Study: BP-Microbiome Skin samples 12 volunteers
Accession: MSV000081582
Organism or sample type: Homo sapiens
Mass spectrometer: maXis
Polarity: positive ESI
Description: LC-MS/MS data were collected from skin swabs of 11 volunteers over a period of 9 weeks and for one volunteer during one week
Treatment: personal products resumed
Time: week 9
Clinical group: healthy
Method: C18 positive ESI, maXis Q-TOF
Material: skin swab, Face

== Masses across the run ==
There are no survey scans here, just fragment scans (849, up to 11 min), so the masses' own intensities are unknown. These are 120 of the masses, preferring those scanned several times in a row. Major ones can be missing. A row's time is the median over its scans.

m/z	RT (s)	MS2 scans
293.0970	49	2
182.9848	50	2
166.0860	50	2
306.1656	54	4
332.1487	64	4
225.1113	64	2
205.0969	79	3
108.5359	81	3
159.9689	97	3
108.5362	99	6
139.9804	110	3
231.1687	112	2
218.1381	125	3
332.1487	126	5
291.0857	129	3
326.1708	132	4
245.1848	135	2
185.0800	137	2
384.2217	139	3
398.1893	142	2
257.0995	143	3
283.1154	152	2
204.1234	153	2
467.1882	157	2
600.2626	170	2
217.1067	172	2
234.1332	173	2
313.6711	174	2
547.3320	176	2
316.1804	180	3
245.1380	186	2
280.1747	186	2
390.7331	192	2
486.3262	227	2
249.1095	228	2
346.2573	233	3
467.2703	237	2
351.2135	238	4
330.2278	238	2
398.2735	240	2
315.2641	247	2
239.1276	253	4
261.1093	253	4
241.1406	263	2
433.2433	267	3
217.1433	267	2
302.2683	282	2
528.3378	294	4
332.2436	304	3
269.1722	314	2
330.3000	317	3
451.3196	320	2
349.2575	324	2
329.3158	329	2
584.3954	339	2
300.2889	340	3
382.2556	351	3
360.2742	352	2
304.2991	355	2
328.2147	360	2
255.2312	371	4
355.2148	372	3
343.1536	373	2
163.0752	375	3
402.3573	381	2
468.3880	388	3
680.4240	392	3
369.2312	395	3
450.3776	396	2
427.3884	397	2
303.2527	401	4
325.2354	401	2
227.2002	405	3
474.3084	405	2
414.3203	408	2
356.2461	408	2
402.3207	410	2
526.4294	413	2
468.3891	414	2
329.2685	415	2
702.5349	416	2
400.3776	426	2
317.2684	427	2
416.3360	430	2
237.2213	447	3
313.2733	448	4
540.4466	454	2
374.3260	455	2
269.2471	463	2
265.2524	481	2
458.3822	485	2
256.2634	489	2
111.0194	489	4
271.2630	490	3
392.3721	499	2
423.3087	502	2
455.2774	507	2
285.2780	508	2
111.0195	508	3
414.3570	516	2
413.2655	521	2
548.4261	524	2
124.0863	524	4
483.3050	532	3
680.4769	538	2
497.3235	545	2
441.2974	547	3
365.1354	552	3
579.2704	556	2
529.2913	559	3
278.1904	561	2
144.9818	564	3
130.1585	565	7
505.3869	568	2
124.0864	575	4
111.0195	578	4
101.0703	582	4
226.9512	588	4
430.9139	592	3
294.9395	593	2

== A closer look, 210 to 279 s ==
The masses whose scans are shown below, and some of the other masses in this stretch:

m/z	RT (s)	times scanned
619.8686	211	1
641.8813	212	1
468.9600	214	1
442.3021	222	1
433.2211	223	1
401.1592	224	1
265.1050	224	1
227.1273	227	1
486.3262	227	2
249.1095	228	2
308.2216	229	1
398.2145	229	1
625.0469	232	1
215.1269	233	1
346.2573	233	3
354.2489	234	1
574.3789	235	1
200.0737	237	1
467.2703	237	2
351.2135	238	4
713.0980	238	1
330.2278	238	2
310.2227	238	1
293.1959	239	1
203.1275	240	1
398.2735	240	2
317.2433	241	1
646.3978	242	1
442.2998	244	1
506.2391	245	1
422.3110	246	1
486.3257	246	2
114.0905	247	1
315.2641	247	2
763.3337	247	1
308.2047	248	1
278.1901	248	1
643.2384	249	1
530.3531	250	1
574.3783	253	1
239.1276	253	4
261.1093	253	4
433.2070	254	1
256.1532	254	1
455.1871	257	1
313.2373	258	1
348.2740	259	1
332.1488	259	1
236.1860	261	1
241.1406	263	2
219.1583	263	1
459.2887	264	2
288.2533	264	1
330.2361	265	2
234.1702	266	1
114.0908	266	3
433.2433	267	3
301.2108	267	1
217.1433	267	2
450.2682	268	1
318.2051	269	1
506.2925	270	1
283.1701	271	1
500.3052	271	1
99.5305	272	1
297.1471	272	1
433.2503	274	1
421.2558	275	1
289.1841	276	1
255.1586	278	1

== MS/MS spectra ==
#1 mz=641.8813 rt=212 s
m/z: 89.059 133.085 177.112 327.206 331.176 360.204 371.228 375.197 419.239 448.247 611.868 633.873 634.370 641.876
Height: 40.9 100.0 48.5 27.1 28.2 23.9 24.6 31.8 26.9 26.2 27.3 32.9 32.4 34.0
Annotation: Precursor loses CH2O to 611.868. Fragments with one fitting formula: 89.059 C4H9O2+. Commonly read as 89.059 (polyethylene glycol unit), though other structures fit.

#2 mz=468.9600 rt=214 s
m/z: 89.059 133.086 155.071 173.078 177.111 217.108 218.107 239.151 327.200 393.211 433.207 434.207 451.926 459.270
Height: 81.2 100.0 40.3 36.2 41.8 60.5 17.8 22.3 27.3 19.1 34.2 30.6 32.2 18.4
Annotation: Fragments with one fitting formula: 89.059 C4H9O2+. Commonly read as 89.059 (polyethylene glycol unit), though other structures fit.

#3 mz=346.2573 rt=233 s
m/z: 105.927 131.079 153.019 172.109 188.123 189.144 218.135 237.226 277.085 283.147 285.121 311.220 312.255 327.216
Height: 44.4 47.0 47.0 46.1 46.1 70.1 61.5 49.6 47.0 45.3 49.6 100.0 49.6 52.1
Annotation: Tentative composition C18H36NO5+. This scan alone may not settle the call. Much of the strong signal is not assigned to this ion.

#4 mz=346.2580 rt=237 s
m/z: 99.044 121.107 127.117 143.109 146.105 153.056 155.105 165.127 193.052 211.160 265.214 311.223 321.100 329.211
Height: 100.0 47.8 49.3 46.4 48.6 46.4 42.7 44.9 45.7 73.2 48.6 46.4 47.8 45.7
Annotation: Tentative composition C18H36NO5+. This scan alone may not settle the call. Much of the strong signal is not assigned to this ion.

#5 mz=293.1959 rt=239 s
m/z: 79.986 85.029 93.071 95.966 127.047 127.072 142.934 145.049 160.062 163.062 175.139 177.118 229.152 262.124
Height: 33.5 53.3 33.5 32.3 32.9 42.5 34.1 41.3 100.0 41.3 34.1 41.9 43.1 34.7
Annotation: Tentative composition C14H29O6+. This scan alone may not settle the call. Much of the strong signal is not assigned to this ion.

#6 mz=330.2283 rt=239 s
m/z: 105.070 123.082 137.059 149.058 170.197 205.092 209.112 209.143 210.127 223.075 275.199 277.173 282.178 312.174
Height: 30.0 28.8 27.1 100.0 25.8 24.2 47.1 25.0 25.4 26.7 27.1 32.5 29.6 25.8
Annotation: Fragment formulas: 137.059 C8H9O2+, 105.070 C8H9+. Tentative composition C17H32NO5+. Much of the strong signal is not assigned to this ion.

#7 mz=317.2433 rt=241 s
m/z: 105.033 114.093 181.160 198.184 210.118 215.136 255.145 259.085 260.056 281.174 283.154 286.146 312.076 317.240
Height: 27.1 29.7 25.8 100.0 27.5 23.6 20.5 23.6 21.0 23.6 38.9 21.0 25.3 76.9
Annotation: No annotation.

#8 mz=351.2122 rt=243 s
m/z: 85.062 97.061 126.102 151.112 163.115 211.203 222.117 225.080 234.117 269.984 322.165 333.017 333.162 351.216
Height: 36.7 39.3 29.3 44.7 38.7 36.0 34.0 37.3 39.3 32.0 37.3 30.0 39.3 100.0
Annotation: Tentative composition C18H32NaO5+. This ion alone may not settle the call. Much of the strong signal is not assigned to this ion.

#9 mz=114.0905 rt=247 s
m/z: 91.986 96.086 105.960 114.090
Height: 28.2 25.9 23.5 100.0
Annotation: Tentative composition C6H12NO+.

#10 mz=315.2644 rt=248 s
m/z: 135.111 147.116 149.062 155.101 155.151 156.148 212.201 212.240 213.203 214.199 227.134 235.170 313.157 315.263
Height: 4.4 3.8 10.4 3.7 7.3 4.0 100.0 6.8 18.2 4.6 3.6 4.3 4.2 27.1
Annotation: Composition C17H35N2O3+; not identified further. This scan alone may not settle the call. Estimated probability 0.97.
Ranked candidates for C17H34N2O3 [M+H]+:
  2-[3-(decanoylamino)propyl-dimethylazaniumyl]acetate, CCCCCCCCCC(=O)NCCC[N+](C)(C)CC(=O)[O-], p=0.48
  other, p=0.52

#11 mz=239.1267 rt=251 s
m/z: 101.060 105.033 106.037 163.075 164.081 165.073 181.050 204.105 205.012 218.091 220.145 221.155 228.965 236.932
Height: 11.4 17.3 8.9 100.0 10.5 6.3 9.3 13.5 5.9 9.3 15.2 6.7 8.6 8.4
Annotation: C13H19O4+; most likely C13H18O4 as [M+H]+. No structure assigned. This scan alone may not settle the call. Estimated probability 0.93.
Ranked candidates for C13H18O4 [M+H]+:
  1-(2-hydroxypropoxy)propan-2-yl benzoate, CC(O)COCC(C)OC(=O)c1ccccc1, p=0.17
  1-(1-hydroxypropan-2-yloxy)propan-2-yl benzoate, CC(CO)OCC(C)OC(=O)c1ccccc1, p=0.08
  2-(2-hydroxypropoxy)propyl benzoate, CC(O)COC(C)COC(=O)c1ccccc1, p=0.08
  3-(3-hydroxypropoxy)propyl benzoate, O=C(OCCCOCCCO)c1ccccc1, p=0.05
  2-(1-hydroxypropan-2-yloxy)propyl benzoate, CC(CO)OC(C)COC(=O)c1ccccc1, p=0.04
  other, p=0.58

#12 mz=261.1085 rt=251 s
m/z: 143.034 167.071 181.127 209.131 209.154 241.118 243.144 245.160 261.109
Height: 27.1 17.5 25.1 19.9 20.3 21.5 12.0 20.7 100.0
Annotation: Appears at about the same time as scan 11, and the two masses fit one molecule, C13H18O4, as [M+H]+ there and [M+Na]+ here. The ion is then C13H18NaO4+.

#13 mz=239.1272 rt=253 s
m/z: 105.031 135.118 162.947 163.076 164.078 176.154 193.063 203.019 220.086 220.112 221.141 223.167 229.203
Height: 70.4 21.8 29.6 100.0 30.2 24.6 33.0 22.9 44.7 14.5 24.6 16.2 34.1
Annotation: Composition C13H19O4+; not identified further. This scan alone may not settle the call. Much of the strong signal is not assigned to this ion.

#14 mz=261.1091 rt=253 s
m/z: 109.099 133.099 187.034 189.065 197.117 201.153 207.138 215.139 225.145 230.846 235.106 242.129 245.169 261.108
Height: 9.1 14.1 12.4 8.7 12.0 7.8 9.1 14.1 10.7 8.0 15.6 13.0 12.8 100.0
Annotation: Elutes with scan 11, and together they fit one molecule, C13H18O4, as [M+H]+ there and [M+Na]+ here. So this ion is probably C13H18NaO4+.

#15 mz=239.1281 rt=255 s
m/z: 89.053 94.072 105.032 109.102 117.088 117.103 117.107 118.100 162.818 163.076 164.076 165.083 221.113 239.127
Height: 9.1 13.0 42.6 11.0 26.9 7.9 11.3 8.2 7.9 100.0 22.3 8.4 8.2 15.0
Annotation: Composition C13H19O4+; not identified further. This scan alone may not settle the call.

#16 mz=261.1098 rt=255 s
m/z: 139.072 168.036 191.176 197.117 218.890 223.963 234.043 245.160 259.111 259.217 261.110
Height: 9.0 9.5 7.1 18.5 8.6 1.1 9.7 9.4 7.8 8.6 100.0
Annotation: Elutes with scan 11, and together they fit one molecule, C13H18O4, as [M+H]+ there and [M+Na]+ here. The ion is then C13H18NaO4+.

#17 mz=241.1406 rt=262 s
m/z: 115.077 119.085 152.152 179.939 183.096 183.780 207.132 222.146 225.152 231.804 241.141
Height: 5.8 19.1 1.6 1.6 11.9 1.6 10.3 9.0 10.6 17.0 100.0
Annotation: Composition C11H22NaO4+; not identified further. This ion alone may not settle the call.

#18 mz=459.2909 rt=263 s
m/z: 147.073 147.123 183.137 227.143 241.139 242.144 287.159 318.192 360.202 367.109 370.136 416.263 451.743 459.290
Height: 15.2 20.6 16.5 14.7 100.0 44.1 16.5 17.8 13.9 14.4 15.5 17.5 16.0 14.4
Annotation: Composition C22H44NaO8+; not identified further. This ion alone may not settle the call. Much of the strong signal is not assigned to this ion.

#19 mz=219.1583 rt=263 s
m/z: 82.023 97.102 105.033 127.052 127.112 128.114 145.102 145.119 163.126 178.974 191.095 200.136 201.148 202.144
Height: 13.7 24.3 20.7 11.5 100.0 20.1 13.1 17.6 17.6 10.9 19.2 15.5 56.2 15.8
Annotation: Assigned ions: 201.148 C11H21O3+, 127.112 C8H15O+, 97.102 C7H13+. [M+H]+ of MG 8:0, C11H22O4.

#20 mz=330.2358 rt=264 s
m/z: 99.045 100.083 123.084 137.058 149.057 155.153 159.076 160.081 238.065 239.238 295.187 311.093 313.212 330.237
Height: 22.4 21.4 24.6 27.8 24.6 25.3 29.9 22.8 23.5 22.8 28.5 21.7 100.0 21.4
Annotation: Ranked ion formulas (unconfirmed): C16H32N3O4+, score 0.49. Fragments with one fitting formula: 155.153 C9H19N2+, 99.045 C5H7O2+.

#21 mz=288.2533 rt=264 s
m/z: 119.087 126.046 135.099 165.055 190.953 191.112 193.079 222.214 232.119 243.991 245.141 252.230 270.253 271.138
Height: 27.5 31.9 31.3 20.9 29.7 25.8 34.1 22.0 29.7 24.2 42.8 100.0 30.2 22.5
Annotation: Tentative composition C16H34NO3+. Much of the strong signal is not assigned to this ion.

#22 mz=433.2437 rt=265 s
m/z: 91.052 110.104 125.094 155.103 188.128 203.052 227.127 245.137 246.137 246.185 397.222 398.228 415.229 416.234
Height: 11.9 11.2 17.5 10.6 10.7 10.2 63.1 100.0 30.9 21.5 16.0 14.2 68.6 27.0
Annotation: Tentative composition C21H37O9+. This scan alone may not settle the call. Estimated probability 0.82.

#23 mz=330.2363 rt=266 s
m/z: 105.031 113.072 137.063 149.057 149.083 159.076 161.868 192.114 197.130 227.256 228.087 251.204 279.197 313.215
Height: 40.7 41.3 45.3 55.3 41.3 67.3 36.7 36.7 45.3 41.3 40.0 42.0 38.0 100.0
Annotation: Tentative composition C16H32N3O4+. This spectrum alone may not be enough to confirm it.

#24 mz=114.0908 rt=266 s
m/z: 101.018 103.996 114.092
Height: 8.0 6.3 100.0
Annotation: Tentative composition C6H12NO+. This scan alone may not settle the call.

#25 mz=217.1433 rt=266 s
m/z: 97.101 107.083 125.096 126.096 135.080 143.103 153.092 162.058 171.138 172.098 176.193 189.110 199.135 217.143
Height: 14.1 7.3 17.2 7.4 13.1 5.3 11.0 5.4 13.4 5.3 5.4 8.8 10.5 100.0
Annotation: Peaks explained: 125.096 C8H13O+, 97.101 C7H13+. Composition C11H21O4+; not identified further.

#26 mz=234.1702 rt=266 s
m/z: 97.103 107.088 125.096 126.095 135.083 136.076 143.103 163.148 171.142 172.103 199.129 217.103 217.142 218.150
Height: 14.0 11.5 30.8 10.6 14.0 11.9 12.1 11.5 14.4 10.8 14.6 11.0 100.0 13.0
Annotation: [M+NH4]+ of C11H20O4; best candidate, uncertain: azelaic acid monoethyl ester, CCOC(=O)CCCCCCCC(=O)O. This scan alone may not settle the call. Estimated probability 0.62.
Ranked candidates for C11H20O4 [M+NH4]+:
  azelaic acid monoethyl ester, CCOC(=O)CCCCCCCC(=O)O, p=0.62
  other, p=0.38

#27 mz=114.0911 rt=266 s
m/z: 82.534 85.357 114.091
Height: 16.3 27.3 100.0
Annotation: Tentative composition C6H12NO+. This scan alone may not settle the call.

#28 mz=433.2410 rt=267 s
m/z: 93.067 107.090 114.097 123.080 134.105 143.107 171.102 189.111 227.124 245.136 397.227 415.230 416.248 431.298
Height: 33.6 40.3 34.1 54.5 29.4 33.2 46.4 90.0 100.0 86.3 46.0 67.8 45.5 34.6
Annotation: Composition C21H37O9+; not identified further. This scan alone may not settle the call. Much of the strong signal is not assigned to this ion.

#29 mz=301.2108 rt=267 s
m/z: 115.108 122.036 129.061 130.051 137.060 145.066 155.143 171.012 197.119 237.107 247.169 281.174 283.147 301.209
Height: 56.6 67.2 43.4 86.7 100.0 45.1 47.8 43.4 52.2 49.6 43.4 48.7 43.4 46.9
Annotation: Composition C15H29N2O4+; not identified further. This scan alone may not settle the call. Much of the strong signal is not assigned to this ion.

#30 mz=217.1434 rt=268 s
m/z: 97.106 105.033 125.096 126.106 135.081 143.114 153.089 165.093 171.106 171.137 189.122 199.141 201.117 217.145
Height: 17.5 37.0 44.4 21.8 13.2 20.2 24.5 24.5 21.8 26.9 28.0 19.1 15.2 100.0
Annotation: Appears at about the same time as scan 26, and the two masses fit one molecule, C11H20O4, as [M+NH4]+ there and [M+H]+ here. The ion is then C11H21O4+.

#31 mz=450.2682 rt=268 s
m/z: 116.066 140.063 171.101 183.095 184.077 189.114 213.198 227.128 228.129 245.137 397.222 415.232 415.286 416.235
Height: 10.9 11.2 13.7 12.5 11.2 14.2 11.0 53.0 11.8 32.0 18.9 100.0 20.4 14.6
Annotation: Tentative composition C21H40NO9+.

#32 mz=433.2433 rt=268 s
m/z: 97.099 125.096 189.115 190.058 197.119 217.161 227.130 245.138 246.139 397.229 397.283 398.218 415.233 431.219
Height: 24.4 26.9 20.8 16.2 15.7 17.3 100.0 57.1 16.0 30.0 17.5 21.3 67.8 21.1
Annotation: Assigned ions: 415.233 C21H35O8+, 227.130 C12H19O4+. Tentative composition C21H37O9+.

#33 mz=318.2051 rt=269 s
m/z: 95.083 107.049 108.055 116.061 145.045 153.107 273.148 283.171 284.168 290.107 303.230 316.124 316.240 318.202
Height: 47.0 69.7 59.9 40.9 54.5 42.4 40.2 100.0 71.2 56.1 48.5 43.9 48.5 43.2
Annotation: Tentative composition C19H28NO3+. This scan alone may not settle the call. Much of the strong signal is not assigned to this ion.

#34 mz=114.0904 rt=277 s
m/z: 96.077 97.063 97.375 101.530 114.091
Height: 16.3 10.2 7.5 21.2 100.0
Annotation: Composition C6H12NO+; not identified further. This scan alone may not settle the call.

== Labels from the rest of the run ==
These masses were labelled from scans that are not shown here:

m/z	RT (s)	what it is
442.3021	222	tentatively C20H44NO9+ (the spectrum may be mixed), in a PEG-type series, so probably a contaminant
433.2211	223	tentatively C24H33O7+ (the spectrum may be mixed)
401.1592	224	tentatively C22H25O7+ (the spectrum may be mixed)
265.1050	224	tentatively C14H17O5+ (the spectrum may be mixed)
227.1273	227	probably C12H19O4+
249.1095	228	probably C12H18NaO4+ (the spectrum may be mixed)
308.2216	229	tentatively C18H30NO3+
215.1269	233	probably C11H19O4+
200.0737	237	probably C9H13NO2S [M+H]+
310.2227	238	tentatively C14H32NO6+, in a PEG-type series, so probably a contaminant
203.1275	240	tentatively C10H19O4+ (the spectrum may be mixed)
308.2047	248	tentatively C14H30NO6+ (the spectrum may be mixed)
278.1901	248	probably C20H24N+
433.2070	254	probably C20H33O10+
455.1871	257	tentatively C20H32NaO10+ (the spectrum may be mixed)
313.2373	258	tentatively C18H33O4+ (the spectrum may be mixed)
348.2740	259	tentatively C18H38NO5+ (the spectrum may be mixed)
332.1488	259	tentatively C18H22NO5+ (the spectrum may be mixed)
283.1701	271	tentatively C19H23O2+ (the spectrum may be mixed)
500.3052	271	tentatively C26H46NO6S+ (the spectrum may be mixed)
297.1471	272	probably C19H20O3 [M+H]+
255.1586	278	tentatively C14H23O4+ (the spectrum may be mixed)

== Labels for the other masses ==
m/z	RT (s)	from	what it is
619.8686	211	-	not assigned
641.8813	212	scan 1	not assigned
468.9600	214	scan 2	not assigned
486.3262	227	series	likely an ethoxylated polymer, in a series with steps of C2H4O
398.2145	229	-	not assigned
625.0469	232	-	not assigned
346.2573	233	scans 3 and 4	tentatively C18H36NO5+ (the spectrum may be mixed)
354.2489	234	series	likely an ethoxylated polymer, in a series with steps of C2H4O
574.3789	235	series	likely an ethoxylated polymer, in a series with steps of C2H4O
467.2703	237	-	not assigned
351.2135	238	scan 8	tentatively C18H32NaO5+ (the spectrum may be mixed)
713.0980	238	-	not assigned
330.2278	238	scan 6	tentatively C17H32NO5+ (the spectrum may be mixed)
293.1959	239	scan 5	tentatively C14H29O6+ (the spectrum may be mixed)
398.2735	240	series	likely an ethoxylated polymer, in a series with steps of C2H4O
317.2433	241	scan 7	not assigned
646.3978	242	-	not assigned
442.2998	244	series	likely an ethoxylated polymer, in a series with steps of C2H4O
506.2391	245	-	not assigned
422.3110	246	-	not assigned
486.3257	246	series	likely an ethoxylated polymer, in a series with steps of C2H4O
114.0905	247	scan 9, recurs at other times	tentatively C6H12NO+ (perhaps background, or a peak's tail)
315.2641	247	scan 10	probably C17H35N2O3+
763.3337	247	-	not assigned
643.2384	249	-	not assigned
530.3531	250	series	likely an ethoxylated polymer, in a series with steps of C2H4O
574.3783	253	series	likely an ethoxylated polymer, in a series with steps of C2H4O
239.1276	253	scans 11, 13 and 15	probably C13H18O4 [M+H]+
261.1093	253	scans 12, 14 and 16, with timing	probably [M+Na]+ of the molecule that gives 239.1276 (C13H18O4)
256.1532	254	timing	probably [M+NH4]+ of the molecule that gives 239.1276 (C13H18O4)
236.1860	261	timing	probably [M+NH4]+ of the molecule that gives 219.1583 (likely MG 8:0)
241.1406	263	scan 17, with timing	probably [M+Na]+ of the molecule that gives 219.1583 (likely MG 8:0)
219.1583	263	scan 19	likely MG 8:0, C11H22O4 [M+H]+
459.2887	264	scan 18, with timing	probably [2M+Na]+ of the molecule that gives 219.1583 (likely MG 8:0)
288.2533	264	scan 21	tentatively C16H34NO3+ (the spectrum may be mixed)
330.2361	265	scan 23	tentatively C16H32N3O4+
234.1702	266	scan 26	tentatively azelaic acid monoethyl ester, C11H20O4 [M+NH4]+
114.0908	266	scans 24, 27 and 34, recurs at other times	tentatively C6H12NO+ (perhaps background, or a peak's tail)
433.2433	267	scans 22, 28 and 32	tentatively C21H37O9+
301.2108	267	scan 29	probably C15H29N2O4+ (the spectrum may be mixed)
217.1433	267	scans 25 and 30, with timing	probably [M+H]+ of the molecule that gives 234.1702 (tentatively azelaic acid monoethyl ester)
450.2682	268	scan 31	tentatively C21H40NO9+
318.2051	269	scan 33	tentatively C19H28NO3+ (the spectrum may be mixed)
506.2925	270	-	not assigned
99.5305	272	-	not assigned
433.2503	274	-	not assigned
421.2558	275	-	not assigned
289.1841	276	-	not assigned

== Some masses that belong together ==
- At 253 s, 3 masses probably come from one molecule, C13H18O4: 239.1276 [M+H]+, 261.1093 [M+Na]+ and 256.1532 [M+NH4]+.
- At 263 s, 4 masses probably come from one molecule, likely MG 8:0 (C11H22O4): 219.1583 [M+H]+, 241.1406 [M+Na]+, 236.1860 [M+NH4]+ and 459.2887 [2M+Na]+.
- At 266 s, 2 masses probably come from one molecule, tentatively azelaic acid monoethyl ester (C11H20O4): 234.1702 [M+NH4]+ and 217.1433 [M+H]+.